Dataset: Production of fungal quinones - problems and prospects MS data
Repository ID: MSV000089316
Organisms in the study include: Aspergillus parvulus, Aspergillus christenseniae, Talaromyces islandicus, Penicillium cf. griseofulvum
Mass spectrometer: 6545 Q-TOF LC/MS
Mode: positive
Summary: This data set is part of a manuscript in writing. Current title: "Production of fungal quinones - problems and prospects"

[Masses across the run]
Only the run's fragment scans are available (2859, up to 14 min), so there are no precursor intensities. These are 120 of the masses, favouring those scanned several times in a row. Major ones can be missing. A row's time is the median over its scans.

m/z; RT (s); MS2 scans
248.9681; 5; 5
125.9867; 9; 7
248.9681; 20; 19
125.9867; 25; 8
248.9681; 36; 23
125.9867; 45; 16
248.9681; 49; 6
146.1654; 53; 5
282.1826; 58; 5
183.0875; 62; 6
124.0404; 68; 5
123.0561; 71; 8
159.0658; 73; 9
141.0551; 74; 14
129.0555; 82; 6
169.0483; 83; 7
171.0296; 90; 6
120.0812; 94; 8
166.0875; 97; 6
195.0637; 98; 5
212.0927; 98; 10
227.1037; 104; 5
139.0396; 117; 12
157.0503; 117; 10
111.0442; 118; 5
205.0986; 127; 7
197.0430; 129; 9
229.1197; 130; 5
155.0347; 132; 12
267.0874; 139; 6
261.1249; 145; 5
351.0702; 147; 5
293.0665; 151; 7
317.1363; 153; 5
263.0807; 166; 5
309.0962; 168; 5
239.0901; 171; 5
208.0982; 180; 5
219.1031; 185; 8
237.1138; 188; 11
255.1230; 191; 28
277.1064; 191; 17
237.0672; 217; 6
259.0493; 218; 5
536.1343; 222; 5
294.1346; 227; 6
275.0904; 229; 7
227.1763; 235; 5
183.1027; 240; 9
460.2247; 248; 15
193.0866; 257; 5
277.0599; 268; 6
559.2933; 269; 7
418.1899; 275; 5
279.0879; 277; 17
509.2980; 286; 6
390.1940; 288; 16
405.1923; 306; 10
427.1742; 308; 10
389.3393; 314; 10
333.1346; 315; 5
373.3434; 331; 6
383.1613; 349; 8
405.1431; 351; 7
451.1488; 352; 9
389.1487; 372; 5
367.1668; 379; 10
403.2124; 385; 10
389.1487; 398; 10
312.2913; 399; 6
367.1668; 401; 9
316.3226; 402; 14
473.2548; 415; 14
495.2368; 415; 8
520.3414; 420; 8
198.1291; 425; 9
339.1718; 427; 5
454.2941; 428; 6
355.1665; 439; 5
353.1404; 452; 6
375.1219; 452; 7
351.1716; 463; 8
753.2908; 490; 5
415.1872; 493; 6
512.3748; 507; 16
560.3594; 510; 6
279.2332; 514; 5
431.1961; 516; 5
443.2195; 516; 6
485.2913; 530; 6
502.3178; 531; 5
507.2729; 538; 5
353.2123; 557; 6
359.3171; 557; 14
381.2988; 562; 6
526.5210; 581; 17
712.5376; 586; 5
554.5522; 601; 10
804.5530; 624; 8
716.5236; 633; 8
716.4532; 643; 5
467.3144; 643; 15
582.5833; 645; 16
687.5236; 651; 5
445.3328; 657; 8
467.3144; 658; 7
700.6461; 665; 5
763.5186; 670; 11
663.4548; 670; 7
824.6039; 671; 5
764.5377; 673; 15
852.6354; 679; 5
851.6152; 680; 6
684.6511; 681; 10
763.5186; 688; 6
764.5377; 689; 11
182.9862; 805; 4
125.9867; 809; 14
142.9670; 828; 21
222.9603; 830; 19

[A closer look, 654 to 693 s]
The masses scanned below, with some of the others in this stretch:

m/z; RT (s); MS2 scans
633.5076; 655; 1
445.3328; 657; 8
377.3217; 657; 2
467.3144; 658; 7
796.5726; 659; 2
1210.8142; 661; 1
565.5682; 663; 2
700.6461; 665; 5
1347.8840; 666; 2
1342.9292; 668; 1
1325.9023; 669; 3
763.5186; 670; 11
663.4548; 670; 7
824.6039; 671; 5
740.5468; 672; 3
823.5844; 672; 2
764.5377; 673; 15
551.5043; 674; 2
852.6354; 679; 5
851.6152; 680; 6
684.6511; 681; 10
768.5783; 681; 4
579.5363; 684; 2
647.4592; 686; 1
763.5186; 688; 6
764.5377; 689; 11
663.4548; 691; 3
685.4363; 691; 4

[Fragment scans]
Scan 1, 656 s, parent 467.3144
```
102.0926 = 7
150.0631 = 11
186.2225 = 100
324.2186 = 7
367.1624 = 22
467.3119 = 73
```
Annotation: Ion formula C28H44NaO4+; adduct and structure open. Another ion of the same compound would help confirm this. Much of the strong signal is not assigned to this ion.

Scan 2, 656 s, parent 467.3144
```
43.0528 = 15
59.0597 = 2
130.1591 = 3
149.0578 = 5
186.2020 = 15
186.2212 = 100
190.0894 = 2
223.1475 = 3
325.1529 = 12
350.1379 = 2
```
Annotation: Ion formula C28H44NaO4+; adduct and structure open. Another ion of the same compound would help confirm this. Much of the strong signal is not assigned to this ion.

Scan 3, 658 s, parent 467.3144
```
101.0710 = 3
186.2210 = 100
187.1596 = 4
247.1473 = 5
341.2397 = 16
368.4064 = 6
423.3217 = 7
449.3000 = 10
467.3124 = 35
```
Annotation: Ion formula C28H44NaO4+; adduct and structure open. Another ion of the same compound would help confirm this. Much of the strong signal is not assigned to this ion.

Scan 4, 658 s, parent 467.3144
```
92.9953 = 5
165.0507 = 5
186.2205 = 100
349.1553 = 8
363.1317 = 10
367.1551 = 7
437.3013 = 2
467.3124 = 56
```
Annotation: Ion formula C28H44NaO4+; adduct and structure open. Another ion of the same compound would help confirm this. Much of the strong signal is not assigned to this ion.

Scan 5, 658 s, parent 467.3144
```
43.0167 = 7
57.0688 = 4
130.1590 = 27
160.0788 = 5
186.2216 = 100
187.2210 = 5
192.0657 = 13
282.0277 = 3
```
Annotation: Ion formula C28H44NaO4+; adduct and structure open. Another ion of the same compound would help confirm this. Much of the strong signal is not assigned to this ion.

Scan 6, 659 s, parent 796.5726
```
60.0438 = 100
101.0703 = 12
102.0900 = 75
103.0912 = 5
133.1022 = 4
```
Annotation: Low-mass fragments fit 101.0703 C4H9N2O+, 60.0438 C2H6NO+.

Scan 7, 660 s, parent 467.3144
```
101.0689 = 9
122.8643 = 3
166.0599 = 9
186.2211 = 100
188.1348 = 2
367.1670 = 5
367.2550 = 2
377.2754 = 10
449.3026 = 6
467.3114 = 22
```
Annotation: Ion formula C28H44NaO4+; adduct and structure open. Another ion of the same compound would help confirm this. Much of the strong signal is not assigned to this ion.

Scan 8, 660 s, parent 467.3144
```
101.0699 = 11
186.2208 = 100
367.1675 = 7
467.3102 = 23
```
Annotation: Ion formula C28H44NaO4+; adduct and structure open. Another ion of the same compound would help confirm this. Much of the strong signal is not assigned to this ion.

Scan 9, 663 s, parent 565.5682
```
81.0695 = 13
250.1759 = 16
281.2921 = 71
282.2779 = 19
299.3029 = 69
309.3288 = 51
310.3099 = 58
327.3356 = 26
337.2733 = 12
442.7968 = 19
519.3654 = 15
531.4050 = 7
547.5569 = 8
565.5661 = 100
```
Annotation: C36H73N2O2+; most likely C36H72N2O2 as [M+H]+. No structure assigned. Confidence 0.84.
Assigned peaks:
81.0695: C6H9+
281.2921: C18H37N2+
282.2779: C18H36NO+
299.3029: C18H39N2O+
310.3099: C20H40NO+
327.3356: C20H43N2O+
547.5569: C36H71N2O+ loss of H2O
565.5661: C36H73N2O2+ (precursor)
Chance of each structure for C36H72N2O2 [M+H]+:
N-[2-(hexadecanoylamino)ethyl]octadecanamide, CCCCCCCCCCCCCCCCCC(=O)NCCNC(=O)CCCCCCCCCCCCCCC: 48%
N-[4-(hexadecanoylamino)butyl]hexadecanamide, CCCCCCCCCCCCCCCC(=O)NCCCCNC(=O)CCCCCCCCCCCCCCC: 6%
not listed: 46%

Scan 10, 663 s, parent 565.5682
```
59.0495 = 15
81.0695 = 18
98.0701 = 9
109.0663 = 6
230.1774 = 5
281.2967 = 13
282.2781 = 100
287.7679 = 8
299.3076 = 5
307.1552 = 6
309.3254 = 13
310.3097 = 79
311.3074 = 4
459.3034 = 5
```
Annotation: Best ion formula, uncertain: C36H73N2O2+. Confidence 0.74.
Assigned peaks:
59.0495: C3H7O+
81.0695: C6H9+
282.2781: C18H36NO+
309.3254: C20H41N2+
310.3097: C20H40NO+
Chance of each structure for C36H72N2O2 [M+H]+:
N-[2-(hexadecanoylamino)ethyl]octadecanamide, CCCCCCCCCCCCCCCCCC(=O)NCCNC(=O)CCCCCCCCCCCCCCC: 19%
N-[4-(hexadecanoylamino)butyl]hexadecanamide, CCCCCCCCCCCCCCCC(=O)NCCCCNC(=O)CCCCCCCCCCCCCCC: 4%
not listed: 77%

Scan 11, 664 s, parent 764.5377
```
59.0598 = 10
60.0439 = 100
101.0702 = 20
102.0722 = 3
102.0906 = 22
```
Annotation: Low-mass fragments fit 101.0702 C4H9N2O+, 60.0439 C2H6NO+, 59.0598 C2H7N2+.

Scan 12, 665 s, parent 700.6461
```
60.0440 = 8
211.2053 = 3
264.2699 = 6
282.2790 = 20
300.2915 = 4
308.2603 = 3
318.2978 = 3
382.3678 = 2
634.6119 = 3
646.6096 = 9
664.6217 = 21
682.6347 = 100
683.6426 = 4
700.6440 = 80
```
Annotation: A weak lead: Cer 42:0;O5, C42H85NO6, [M+H]+. Confidence 0.60.
Assigned peaks:
60.0440: C2H6NO+
282.2790: C18H36NO+
646.6096: C42H80NO3+ loss of 3 H2O
664.6217: C42H82NO4+ loss of 2 H2O
682.6347: C42H84NO5+ loss of H2O
700.6440: C42H86NO6+ (precursor)

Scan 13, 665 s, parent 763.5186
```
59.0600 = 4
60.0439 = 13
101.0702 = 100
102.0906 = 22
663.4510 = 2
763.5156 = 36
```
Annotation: Low-mass fragments fit 101.0702 C4H9N2O+, 60.0439 C2H6NO+.

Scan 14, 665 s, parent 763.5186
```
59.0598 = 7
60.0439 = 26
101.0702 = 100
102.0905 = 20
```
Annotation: Low-mass fragments fit 101.0702 C4H9N2O+, 60.0439 C2H6NO+, 59.0598 C2H7N2+.

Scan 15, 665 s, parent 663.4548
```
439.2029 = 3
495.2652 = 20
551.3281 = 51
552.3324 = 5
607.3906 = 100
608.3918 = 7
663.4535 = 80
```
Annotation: [M+H]+ of C42H63O4P. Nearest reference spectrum Tris(2,4-di-tert-butylphenyl)phosphate, c1(OP(=O)(Oc2ccc(C(C)(C)C)cc2C(C)(C)C)Oc2ccc(C(C)(C)C)cc2C(C)(C)C)ccc(C(C)(C)C)cc1C(C)(C)C; the fit is partial, so an isomer is as likely. Class: Organic acids and derivatives / Organic phosphoric acids and derivatives.
Assigned peaks:
439.2029: C26H32O4P+
495.2652: C30H40O4P+
551.3281: C34H48O4P+
607.3906: C38H56O4P+ loss of C4H8
663.4535: C42H64O4P+ (precursor)

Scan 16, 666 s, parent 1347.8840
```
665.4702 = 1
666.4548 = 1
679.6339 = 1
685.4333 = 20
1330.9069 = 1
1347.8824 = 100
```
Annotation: Elutes with scan 15, and together they fit one molecule, C42H63O4P, as [M+H]+ there and [2M+Na]+ here. That would make the ion C84H126NaO8P2+.

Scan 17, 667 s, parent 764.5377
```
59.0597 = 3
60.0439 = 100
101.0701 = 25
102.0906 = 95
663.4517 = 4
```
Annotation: Low-mass fragments fit 101.0701 C4H9N2O+, 60.0439 C2H6NO+.

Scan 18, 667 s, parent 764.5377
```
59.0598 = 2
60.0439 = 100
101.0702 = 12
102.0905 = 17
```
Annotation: Low-mass fragments fit 101.0702 C4H9N2O+, 60.0439 C2H6NO+.

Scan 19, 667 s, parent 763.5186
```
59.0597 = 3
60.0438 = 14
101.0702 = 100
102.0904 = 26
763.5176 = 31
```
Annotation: Low-mass fragments fit 101.0702 C4H9N2O+, 60.0438 C2H6NO+.

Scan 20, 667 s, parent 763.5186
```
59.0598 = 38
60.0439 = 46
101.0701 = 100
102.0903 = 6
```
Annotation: Low-mass fragments fit 101.0701 C4H9N2O+, 60.0439 C2H6NO+, 59.0598 C2H7N2+.

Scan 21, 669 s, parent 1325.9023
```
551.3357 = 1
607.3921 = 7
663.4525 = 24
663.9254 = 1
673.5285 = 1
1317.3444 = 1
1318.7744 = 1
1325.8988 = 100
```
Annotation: Comes out with scan 15, and the two masses fit one molecule, C42H63O4P, as [M+H]+ there and [2M+H]+ here. The ion is then C84H127O8P2+.

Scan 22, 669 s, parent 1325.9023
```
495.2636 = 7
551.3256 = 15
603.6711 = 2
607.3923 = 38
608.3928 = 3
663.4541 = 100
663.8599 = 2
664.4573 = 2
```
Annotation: Appears at about the same time as scan 15, and together they fit one molecule, C42H63O4P, as [M+H]+ there and [2M+H]+ here. The ion is then C84H127O8P2+.

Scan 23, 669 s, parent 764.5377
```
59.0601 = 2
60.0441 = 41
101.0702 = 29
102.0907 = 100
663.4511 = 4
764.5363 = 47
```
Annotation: Low-mass fragments fit 101.0702 C4H9N2O+, 60.0441 C2H6NO+.

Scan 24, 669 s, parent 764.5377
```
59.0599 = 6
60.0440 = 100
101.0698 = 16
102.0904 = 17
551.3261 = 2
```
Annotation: Low-mass fragments fit 101.0698 C4H9N2O+, 60.0440 C2H6NO+, 59.0599 C2H7N2+.

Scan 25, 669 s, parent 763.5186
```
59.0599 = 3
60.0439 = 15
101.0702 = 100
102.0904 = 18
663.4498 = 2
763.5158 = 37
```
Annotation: Low-mass fragments fit 101.0702 C4H9N2O+, 60.0439 C2H6NO+.

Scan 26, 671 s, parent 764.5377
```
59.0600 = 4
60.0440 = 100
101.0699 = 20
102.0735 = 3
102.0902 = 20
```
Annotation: Low-mass fragments fit 101.0699 C4H9N2O+, 60.0440 C2H6NO+.

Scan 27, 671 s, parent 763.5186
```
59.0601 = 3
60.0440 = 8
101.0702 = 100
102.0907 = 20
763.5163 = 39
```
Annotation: Low-mass fragments fit 101.0702 C4H9N2O+, 60.0440 C2H6NO+.

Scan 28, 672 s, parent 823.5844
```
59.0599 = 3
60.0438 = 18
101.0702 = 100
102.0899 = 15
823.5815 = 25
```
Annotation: Low-mass fragments fit 101.0702 C4H9N2O+, 60.0438 C2H6NO+.

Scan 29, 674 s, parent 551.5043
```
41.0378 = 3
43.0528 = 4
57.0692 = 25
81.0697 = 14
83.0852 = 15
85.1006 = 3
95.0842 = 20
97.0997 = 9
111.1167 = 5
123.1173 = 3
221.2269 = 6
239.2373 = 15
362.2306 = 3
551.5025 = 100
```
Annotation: Ion formula C35H67O4+; adduct and structure open. Confidence 0.99. Class: Glycerolipids.
Assigned peaks:
41.0378: C3H5+
43.0528: C3H7+
57.0692: C4H9+
81.0697: C6H9+
83.0852: C6H11+
85.1006: C6H13+
95.0842: C7H11+
97.0997: C7H13+
111.1167: C8H15+
123.1173: C9H15+
221.2269: C16H29+
239.2373: C16H31O+
551.5025: C35H67O4+ (precursor)

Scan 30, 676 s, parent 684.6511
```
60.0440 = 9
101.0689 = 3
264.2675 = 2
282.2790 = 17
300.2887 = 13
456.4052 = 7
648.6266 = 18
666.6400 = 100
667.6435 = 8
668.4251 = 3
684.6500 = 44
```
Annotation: Ion formula C42H86NO5+; adduct and structure open. Confidence 1.00. Class: Sphingolipids.
Assigned peaks:
60.0440: C2H6NO+
282.2790: C18H36NO+
300.2887: C18H38NO2+
456.4052: C27H54NO4+
648.6266: C42H82NO3+ loss of 2 H2O
666.6400: C42H84NO4+ loss of H2O
684.6500: C42H86NO5+ (precursor)

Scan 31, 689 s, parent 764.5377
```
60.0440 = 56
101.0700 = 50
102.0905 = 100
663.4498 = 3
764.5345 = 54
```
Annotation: Low-mass fragments fit 101.0700 C4H9N2O+, 60.0440 C2H6NO+.

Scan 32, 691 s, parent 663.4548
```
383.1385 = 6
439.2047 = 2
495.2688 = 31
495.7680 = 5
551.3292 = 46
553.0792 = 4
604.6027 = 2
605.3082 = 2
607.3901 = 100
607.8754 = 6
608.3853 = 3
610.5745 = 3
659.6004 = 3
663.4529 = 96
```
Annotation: Likely Tris(2,4-di-tert-butylphenyl)phosphate, CC(C)(C)c1ccc(OP(=O)(Oc2ccc(C(C)(C)C)cc2C(C)(C)C)Oc2ccc(C(C)(C)C)cc2C(C)(C)C)c(C(C)(C)C)c1 (C42H63O4P, [M+H]+). Confidence 0.82. Class: Organic phosphoric acids and derivatives. This scan alone may not settle the call.
Assigned peaks:
383.1385: C22H24O4P+
551.3292: C34H48O4P+
607.3901: C38H56O4P+ loss of C4H8
663.4529: C42H64O4P+ (precursor)
Chance of each structure for C42H63O4P [M+H]+:
Tris(2,4-di-tert-butylphenyl)phosphate, CC(C)(C)c1ccc(OP(=O)(Oc2ccc(C(C)(C)C)cc2C(C)(C)C)Oc2ccc(C(C)(C)C)cc2C(C)(C)C)c(C(C)(C)C)c1: 82%
not listed: 18%

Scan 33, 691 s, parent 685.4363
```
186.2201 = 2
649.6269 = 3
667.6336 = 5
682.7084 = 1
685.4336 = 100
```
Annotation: Comes out with scan 32, and together they fit one molecule, C42H63O4P, as [M+H]+ there and [M+Na]+ here. The ion is then C42H63NaO4P+.

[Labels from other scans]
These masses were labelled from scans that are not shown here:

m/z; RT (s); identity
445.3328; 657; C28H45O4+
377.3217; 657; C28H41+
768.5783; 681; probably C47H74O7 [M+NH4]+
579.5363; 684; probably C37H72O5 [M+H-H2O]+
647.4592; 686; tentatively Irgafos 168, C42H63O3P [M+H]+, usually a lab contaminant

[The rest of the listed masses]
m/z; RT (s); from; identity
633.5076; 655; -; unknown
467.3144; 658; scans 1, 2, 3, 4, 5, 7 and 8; probably C28H44NaO4+ (the spectrum may be mixed)
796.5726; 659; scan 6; unknown
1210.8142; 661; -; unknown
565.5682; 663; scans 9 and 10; probably C36H72N2O2 [M+H]+
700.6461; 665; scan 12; tentatively Cer 42:0;O5, C42H85NO6 [M+H]+
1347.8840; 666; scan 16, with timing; probably [2M+Na]+ of the molecule that gives 663.4548 (tentatively Tris(2,4-di-tert-butylphenyl)phosphate or an isomer), usually a lab contaminant
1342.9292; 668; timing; probably [2M+NH4]+ of the molecule that gives 663.4548 (tentatively Tris(2,4-di-tert-butylphenyl)phosphate or an isomer), usually a lab contaminant
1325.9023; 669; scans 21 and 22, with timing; probably [2M+H]+ of the molecule that gives 663.4548 (tentatively Tris(2,4-di-tert-butylphenyl)phosphate or an isomer), usually a lab contaminant
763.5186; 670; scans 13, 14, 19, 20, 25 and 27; unknown
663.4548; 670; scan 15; tentatively Tris(2,4-di-tert-butylphenyl)phosphate or an isomer, C42H63O4P [M+H]+, usually a lab contaminant
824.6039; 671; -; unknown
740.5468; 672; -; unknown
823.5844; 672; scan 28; unknown
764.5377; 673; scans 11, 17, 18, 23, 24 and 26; unknown
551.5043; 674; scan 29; C35H67O4+
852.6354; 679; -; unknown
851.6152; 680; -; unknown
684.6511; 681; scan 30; C42H86NO5+
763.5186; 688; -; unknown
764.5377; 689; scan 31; unknown
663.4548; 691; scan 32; likely Tris(2,4-di-tert-butylphenyl)phosphate, C42H63O4P [M+H]+, usually a lab contaminant
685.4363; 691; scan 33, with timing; probably [M+Na]+ of the molecule that gives 663.4548 (likely Tris(2,4-di-tert-butylphenyl)phosphate), usually a lab contaminant

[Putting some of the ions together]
- At 670 s, 4 masses probably come from one molecule, tentatively Tris(2,4-di-tert-butylphenyl)phosphate or an isomer (C42H63O4P), usually a lab contaminant: 663.4548 [M+H]+, 1325.9023 [2M+H]+, 1347.8840 [2M+Na]+ and 1342.9292 [2M+NH4]+.
- At 691 s, 2 masses probably come from one molecule, likely Tris(2,4-di-tert-butylphenyl)phosphate (C42H63O4P), usually a lab contaminant: 663.4548 [M+H]+ and 685.4363 [M+Na]+.